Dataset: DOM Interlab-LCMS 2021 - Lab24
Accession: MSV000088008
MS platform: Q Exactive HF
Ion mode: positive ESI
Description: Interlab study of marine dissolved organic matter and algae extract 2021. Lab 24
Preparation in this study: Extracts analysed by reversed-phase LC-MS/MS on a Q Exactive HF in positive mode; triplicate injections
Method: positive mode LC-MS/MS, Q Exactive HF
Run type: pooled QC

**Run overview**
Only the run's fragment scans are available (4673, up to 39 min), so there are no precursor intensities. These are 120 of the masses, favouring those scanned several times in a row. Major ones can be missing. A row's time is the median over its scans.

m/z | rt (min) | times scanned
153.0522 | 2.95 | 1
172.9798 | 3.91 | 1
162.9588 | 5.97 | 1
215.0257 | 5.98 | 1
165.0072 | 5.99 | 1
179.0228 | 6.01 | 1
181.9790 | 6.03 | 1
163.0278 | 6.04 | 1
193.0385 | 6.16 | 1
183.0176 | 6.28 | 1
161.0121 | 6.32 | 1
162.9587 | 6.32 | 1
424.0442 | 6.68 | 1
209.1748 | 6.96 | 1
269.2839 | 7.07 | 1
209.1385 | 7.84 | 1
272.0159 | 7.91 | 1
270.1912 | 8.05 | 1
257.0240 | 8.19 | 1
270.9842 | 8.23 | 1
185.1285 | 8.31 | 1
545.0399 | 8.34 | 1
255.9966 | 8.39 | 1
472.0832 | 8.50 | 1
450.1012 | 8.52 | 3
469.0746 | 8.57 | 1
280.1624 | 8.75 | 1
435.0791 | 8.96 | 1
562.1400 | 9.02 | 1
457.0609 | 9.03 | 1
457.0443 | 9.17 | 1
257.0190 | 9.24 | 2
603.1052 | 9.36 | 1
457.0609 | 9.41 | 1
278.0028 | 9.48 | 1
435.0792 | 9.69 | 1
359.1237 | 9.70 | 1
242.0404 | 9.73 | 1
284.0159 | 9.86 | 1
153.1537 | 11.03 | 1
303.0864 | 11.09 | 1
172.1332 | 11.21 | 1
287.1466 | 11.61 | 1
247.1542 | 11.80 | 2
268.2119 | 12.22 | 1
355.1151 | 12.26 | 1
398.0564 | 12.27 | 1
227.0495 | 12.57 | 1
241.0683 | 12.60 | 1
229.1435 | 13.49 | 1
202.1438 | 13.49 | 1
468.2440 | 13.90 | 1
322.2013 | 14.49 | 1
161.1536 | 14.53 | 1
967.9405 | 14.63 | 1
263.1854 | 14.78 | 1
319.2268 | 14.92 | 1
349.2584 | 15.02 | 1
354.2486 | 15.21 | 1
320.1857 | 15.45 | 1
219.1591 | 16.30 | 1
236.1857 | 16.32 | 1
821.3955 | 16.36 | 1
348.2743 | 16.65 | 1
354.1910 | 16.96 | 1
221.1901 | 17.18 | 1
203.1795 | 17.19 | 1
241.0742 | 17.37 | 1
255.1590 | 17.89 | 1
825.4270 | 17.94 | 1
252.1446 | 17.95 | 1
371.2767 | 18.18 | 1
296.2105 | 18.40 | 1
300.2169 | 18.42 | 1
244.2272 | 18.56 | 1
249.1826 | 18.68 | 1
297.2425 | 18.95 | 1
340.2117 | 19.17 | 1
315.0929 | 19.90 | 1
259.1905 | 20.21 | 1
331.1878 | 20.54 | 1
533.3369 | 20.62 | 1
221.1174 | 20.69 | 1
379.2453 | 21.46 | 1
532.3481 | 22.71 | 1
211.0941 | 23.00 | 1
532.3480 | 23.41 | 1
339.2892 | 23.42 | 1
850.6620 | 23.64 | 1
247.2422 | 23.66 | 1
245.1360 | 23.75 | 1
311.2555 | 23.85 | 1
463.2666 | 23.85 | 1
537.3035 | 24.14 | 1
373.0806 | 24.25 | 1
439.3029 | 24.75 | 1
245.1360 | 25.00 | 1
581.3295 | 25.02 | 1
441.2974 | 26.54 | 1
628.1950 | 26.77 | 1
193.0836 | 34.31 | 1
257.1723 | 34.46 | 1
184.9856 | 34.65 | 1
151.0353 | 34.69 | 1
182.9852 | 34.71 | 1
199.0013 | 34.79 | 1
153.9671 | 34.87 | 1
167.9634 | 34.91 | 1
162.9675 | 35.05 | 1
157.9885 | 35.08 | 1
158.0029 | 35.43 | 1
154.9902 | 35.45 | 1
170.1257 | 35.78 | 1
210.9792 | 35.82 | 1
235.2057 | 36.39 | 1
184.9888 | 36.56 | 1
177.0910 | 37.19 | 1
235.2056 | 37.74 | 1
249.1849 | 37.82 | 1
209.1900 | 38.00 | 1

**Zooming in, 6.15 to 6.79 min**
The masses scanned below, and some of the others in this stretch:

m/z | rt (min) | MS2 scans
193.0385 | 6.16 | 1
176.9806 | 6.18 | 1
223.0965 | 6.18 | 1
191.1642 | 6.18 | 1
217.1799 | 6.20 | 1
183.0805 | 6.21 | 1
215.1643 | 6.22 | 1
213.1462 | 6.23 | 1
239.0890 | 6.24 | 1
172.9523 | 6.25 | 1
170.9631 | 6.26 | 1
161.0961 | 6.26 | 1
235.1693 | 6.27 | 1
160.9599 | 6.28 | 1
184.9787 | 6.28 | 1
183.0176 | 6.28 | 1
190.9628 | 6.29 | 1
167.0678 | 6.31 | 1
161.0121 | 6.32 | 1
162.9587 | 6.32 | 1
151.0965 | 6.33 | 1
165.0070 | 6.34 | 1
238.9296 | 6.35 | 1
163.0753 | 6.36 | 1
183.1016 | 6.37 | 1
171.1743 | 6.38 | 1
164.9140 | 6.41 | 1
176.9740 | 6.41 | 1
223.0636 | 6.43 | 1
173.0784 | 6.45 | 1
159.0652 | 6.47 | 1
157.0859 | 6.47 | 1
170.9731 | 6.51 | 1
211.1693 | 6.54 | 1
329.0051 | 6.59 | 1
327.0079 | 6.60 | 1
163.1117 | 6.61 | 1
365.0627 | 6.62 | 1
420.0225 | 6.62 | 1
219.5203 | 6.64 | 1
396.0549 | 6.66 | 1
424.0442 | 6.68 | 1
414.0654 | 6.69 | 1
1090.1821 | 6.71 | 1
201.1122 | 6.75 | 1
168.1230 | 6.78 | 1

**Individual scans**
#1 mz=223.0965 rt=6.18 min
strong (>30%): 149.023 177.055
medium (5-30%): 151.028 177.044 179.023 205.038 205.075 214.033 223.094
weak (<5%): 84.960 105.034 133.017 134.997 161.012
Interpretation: [M+H]+ of C12H14O4; best candidate, uncertain: Diethyl phthalate, CCOC(=O)c1ccccc1C(=O)OCC. (p = 0.58). Class: Benzene and substituted derivatives.
Peak assignments: 105.034 C7H5O+; 149.023 C8H5O3+ (loss of C4H10O); 177.055 C10H9O3+ (loss of C2H6O); 223.094 C12H15O4+ (precursor)
Ranked candidates for C12H14O4 [M+H]+: Diethyl phthalate, CCOC(=O)c1ccccc1C(=O)OCC, p=0.58; Monobutyl phthalate, CCCCOC(=O)c1ccccc1C(=O)O, p=0.05; not listed, p=0.37

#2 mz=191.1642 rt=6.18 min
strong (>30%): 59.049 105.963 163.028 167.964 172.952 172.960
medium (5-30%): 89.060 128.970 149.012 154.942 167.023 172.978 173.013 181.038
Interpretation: Best ion formula, uncertain: C10H23O3+. A better scan would help confirm this. Much of the strong signal is not assigned to this ion.

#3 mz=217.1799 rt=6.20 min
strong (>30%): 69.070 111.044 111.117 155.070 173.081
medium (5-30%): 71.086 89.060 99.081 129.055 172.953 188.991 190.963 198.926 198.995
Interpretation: Likely formula C12H24O3 ([M+H]+, ion C12H25O3+).

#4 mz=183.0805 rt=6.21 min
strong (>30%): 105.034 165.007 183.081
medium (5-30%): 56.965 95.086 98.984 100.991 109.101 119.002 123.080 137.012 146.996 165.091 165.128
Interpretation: Composition C13H11O+; not identified further. A better scan would help confirm this.

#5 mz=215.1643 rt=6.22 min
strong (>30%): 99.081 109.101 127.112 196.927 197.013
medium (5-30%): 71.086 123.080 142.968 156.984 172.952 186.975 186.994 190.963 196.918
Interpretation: Best ion formula, uncertain: C12H23O3+.

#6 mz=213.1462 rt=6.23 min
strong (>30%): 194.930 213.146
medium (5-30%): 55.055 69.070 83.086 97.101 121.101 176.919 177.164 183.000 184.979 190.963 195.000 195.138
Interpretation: Best ion formula, uncertain: C10H22NaO3+. Another ion of the same compound would help confirm this.

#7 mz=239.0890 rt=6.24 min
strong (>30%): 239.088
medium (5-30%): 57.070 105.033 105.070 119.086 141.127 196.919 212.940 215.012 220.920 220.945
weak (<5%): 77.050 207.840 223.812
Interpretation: Best ion formula, uncertain: C10H16NaO5+. Another ion of the same compound would help confirm this.

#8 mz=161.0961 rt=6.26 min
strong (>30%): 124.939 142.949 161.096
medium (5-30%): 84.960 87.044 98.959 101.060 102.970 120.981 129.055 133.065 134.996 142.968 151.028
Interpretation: Composition C11H13O+; not identified further. A better scan would help confirm this.

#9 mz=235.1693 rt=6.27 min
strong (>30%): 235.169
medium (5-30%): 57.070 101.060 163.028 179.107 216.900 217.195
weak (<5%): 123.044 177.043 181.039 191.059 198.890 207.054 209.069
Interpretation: Likely formula C15H22O2 ([M+H]+, ion C15H23O2+).

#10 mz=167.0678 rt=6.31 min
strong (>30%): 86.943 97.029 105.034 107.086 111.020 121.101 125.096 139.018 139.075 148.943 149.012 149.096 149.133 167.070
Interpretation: Best ion formula, uncertain: C7H12NaO3+. Another ion of the same compound would help confirm this.

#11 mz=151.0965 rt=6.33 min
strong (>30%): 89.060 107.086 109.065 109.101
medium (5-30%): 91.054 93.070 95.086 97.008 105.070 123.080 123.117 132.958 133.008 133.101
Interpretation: Likely formula C6H14O4 ([M+H]+, ion C6H15O4+). Much of the strong signal is not assigned to this ion.

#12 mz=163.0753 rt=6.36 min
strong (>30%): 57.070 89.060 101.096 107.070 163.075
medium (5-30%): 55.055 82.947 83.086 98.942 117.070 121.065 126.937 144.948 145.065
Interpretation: Composition C10H11O2+; not identified further.

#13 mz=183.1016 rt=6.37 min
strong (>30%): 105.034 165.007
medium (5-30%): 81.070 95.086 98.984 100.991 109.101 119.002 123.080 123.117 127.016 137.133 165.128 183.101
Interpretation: Likely formula C10H14O3 ([M+H]+, ion C10H15O3+). (p = 0.82).
Peak assignments: 81.070 C6H9+; 95.086 C7H11+ (loss of C3H4O3); 105.034 C7H5O+; 109.101 C8H13+ (loss of C2H2O3); 123.080 C8H11O+ (loss of C2H4O2); 183.101 C10H15O3+ (precursor)

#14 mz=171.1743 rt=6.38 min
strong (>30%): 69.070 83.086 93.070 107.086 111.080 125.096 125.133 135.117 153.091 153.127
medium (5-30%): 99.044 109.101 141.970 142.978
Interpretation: Likely formula C11H22O ([M+H]+, ion C11H23O+).

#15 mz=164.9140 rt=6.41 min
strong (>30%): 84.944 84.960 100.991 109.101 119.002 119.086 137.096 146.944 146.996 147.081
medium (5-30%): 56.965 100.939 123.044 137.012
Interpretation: Unassigned.

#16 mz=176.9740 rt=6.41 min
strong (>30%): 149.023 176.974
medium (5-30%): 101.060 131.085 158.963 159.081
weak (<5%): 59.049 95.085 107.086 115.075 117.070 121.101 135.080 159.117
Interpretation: Probably not a sample metabolite as such: calcium adduct ion, CaC3H6N2O2Cl+. (p = 0.54)

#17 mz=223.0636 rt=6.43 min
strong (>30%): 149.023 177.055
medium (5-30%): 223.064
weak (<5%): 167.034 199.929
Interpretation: Probably not a sample metabolite as such: calcium adduct ion, CaC10H15O3+. (p = 0.57)

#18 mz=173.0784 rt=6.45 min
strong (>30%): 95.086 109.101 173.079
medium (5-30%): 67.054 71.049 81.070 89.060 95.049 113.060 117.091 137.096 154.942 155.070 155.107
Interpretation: Likely formula C6H14O4 ([M+Na]+, ion C6H14NaO4+).

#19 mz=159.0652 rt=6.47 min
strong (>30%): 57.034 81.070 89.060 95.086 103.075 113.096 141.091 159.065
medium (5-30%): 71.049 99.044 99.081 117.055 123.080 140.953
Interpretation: Likely formula C7H10O4 ([M+H]+, ion C7H11O4+). (p = 0.82).
Peak assignments: 57.034 C3H5O+; 71.049 C4H7O+ (loss of C3H4O3); 81.070 C6H9+ (loss of CH2O4); 89.060 C4H9O2+ (loss of C3H2O2); 99.044 C5H7O2+ (loss of C2H4O2); 103.075 C5H11O2+ (loss of C2O2); 117.055 C5H9O3+ (loss of C2H2O); 159.065 C7H11O4+ (precursor)

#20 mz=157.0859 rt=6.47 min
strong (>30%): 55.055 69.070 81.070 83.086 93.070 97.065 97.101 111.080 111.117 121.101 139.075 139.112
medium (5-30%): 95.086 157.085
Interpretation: Likely formula C8H12O3 ([M+H]+, ion C8H13O3+). (p = 0.76).
Peak assignments: 55.055 C4H7+; 69.070 C5H9+ (loss of C3H4O3); 81.070 C6H9+ (loss of C2H4O3); 83.086 C6H11+ (loss of C2H2O3); 93.070 C7H9+ (loss of CH2O2 + H2O); 95.086 C7H11+ (loss of CH2O3); 97.065 C6H9O+ (loss of C2H4O2); 111.080 C7H11O+ (loss of CH2O2); 139.075 C8H11O2+ (loss of H2O); 157.085 C8H13O3+ (precursor)

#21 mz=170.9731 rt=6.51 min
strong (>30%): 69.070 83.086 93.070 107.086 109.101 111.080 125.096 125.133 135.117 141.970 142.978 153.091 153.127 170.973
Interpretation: Neutral losses: CO to 142.978.

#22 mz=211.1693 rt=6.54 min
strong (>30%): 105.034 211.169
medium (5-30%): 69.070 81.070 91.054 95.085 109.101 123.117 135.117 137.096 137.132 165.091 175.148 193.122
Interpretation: Composition C13H23O2+; not identified further. (p = 1.00).
Peak assignments: 69.070 C5H9+; 81.070 C6H9+; 91.054 C7H7+; 95.085 C7H11+; 109.101 C8H13+; 123.117 C9H15+ (loss of C4H8O2); 135.117 C10H15+ (loss of C3H8O2); 137.096 C9H13O+ (loss of C4H10O); 137.132 C10H17+ (loss of C3H6O2); 175.148 C13H19+ (loss of 2 H2O); 211.169 C13H23O2+ (precursor)

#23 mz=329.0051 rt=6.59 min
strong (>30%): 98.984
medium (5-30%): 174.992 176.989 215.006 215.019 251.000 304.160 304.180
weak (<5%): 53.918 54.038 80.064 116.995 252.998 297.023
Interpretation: Best ion formula, uncertain: C9H19Cl3O4P+. The selected precursor is its M+2 isotope peak. (p = 0.75)

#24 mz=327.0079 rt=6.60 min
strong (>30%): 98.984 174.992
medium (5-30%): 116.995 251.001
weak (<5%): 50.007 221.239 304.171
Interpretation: Best ion formula, uncertain: C9H19Cl3O4P+. (p = 0.80).
Ranked candidates for C9H18Cl3O4P [M+H]+: Tris(2-chloropropyl) phosphate, CC(Cl)COP(=O)(OCC(C)Cl)OCC(C)Cl, p=0.19; Tris(1-chloro-2-propyl)phosphate, CC(CCl)OP(=O)(OC(C)CCl)OC(C)CCl, p=0.17; bis(1-chloropropan-2-yl) 2-chloropropyl phosphate, CC(Cl)COP(=O)(OC(C)CCl)OC(C)CCl, p=0.06; 1-chloropropan-2-yl bis(2-chloropropyl) phosphate, CC(Cl)COP(=O)(OCC(C)Cl)OC(C)CCl, p=0.04; Tris(3-chloropropyl) phosphate, O=P(OCCCCl)(OCCCCl)OCCCCl, p=0.04; not listed, p=0.50

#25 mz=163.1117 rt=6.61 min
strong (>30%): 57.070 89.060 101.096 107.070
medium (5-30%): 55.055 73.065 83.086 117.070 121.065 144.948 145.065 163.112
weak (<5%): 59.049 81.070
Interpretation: Composition C11H15O+; not identified further.

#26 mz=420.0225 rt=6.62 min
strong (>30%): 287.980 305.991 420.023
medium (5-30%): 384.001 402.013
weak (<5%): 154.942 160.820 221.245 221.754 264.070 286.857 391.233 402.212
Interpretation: Neutral losses: H2O to 402.013, C5H8O4 to 287.980. Tentative formulas, best first: C12H17NNaO10P2+ 0.50; C14H17Cl2NNaO8+ 0.26; C13H17ClNNaO9P+ 0.08.

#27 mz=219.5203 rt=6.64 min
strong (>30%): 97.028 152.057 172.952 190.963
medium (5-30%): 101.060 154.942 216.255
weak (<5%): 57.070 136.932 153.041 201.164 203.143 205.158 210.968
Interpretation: Unknown.

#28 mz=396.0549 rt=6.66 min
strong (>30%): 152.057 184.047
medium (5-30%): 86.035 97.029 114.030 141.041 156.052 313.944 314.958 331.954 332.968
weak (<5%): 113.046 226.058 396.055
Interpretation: By mass alone: 97.029 C5H5O2+.

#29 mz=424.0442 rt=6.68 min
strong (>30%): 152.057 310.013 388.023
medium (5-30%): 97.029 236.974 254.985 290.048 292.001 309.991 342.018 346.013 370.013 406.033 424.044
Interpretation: Neutral losses: 2 H2O to 388.023, 3 H2O to 370.013, C5H8O4 to 292.001. By mass alone: 97.029 C5H5O2+.

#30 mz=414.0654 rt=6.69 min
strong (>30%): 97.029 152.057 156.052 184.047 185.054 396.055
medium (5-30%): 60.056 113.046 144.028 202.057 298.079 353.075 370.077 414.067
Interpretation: Neutral losses: H2O to 396.055, CO2 to 370.077. By mass alone: 97.029 C5H5O2+.

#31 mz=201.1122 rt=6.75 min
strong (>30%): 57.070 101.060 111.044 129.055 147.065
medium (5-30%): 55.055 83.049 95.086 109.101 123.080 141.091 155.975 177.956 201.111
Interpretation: Composition C10H17O4+; not identified further. A better scan would help confirm this. (p = 0.98).
Peak assignments: 55.055 C4H7+; 57.070 C4H9+; 83.049 C5H7O+; 95.086 C7H11+; 101.060 C5H9O2+; 109.101 C8H13+ (loss of C2H4O4); 111.044 C6H7O2+ (loss of C4H10O2); 123.080 C8H11O+ (loss of C2H6O3); 129.055 C6H9O3+ (loss of C4H8O); 141.091 C8H13O2+ (loss of C2H4O2); 147.065 C6H11O4+ (loss of C4H6); 201.111 C10H17O4+ (precursor)

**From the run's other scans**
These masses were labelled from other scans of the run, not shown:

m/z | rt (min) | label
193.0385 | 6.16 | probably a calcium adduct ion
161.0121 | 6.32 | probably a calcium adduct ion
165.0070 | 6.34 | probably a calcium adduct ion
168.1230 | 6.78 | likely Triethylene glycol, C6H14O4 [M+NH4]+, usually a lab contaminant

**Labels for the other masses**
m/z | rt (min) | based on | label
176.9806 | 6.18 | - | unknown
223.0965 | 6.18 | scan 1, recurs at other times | tentatively Diethyl phthalate, C12H14O4 [M+H]+, usually a lab contaminant (perhaps background, or a peak's tail)
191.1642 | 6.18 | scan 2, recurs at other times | tentatively C10H23O3+ (the spectrum may be mixed) (perhaps background, or a peak's tail)
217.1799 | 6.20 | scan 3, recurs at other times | probably C12H24O3 [M+H]+ (perhaps background, or a peak's tail)
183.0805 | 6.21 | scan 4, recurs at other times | probably C13H11O+ (perhaps background, or a peak's tail)
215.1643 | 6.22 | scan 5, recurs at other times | tentatively C12H23O3+ (perhaps background, or a peak's tail)
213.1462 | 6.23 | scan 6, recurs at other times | tentatively C10H22NaO3+ (perhaps background, or a peak's tail)
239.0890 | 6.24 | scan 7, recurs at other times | tentatively C10H16NaO5+ (perhaps background, or a peak's tail)
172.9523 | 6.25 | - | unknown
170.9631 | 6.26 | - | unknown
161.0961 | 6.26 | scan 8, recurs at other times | probably C11H13O+ (perhaps background, or a peak's tail)
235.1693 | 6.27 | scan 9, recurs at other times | probably C15H22O2 [M+H]+ (perhaps background, or a peak's tail)
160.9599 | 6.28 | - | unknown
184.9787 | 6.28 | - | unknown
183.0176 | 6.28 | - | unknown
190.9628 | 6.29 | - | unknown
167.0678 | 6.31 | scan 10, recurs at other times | tentatively C7H12NaO3+ (perhaps background, or a peak's tail)
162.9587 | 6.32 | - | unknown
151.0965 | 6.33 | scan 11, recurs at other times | probably C6H14O4 [M+H]+ (the spectrum may be mixed) (perhaps background, or a peak's tail)
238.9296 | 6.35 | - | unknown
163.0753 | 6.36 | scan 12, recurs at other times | probably C10H11O2+ (perhaps background, or a peak's tail)
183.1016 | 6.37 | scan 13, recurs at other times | probably C10H14O3 [M+H]+ (perhaps background, or a peak's tail)
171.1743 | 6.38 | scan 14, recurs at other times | probably C11H22O [M+H]+ (perhaps background, or a peak's tail)
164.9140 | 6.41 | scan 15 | unknown
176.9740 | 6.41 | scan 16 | probably a calcium adduct ion
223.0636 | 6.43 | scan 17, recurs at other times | probably a calcium adduct ion (perhaps background, or a peak's tail)
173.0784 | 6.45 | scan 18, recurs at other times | probably C6H14O4 [M+Na]+ (perhaps background, or a peak's tail)
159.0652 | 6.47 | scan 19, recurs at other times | probably C7H10O4 [M+H]+ (perhaps background, or a peak's tail)
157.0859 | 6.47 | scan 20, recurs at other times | probably C8H12O3 [M+H]+ (perhaps background, or a peak's tail)
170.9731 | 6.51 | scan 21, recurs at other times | unknown (perhaps background, or a peak's tail)
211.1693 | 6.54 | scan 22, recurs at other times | C13H23O2+ (perhaps background, or a peak's tail)
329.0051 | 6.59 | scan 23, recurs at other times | perhaps an isotope peak of C9H19Cl3O4P+ (perhaps background, or a peak's tail)
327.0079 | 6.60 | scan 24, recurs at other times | tentatively C9H19Cl3O4P+ (perhaps background, or a peak's tail)
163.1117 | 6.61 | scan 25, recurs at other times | probably C11H15O+ (perhaps background, or a peak's tail)
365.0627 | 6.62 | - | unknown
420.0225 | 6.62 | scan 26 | unknown
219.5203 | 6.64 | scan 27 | unknown
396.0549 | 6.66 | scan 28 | unknown
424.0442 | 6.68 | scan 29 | unknown
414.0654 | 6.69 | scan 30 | unknown
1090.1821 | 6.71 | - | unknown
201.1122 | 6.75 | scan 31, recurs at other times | probably C10H17O4+ (perhaps background, or a peak's tail)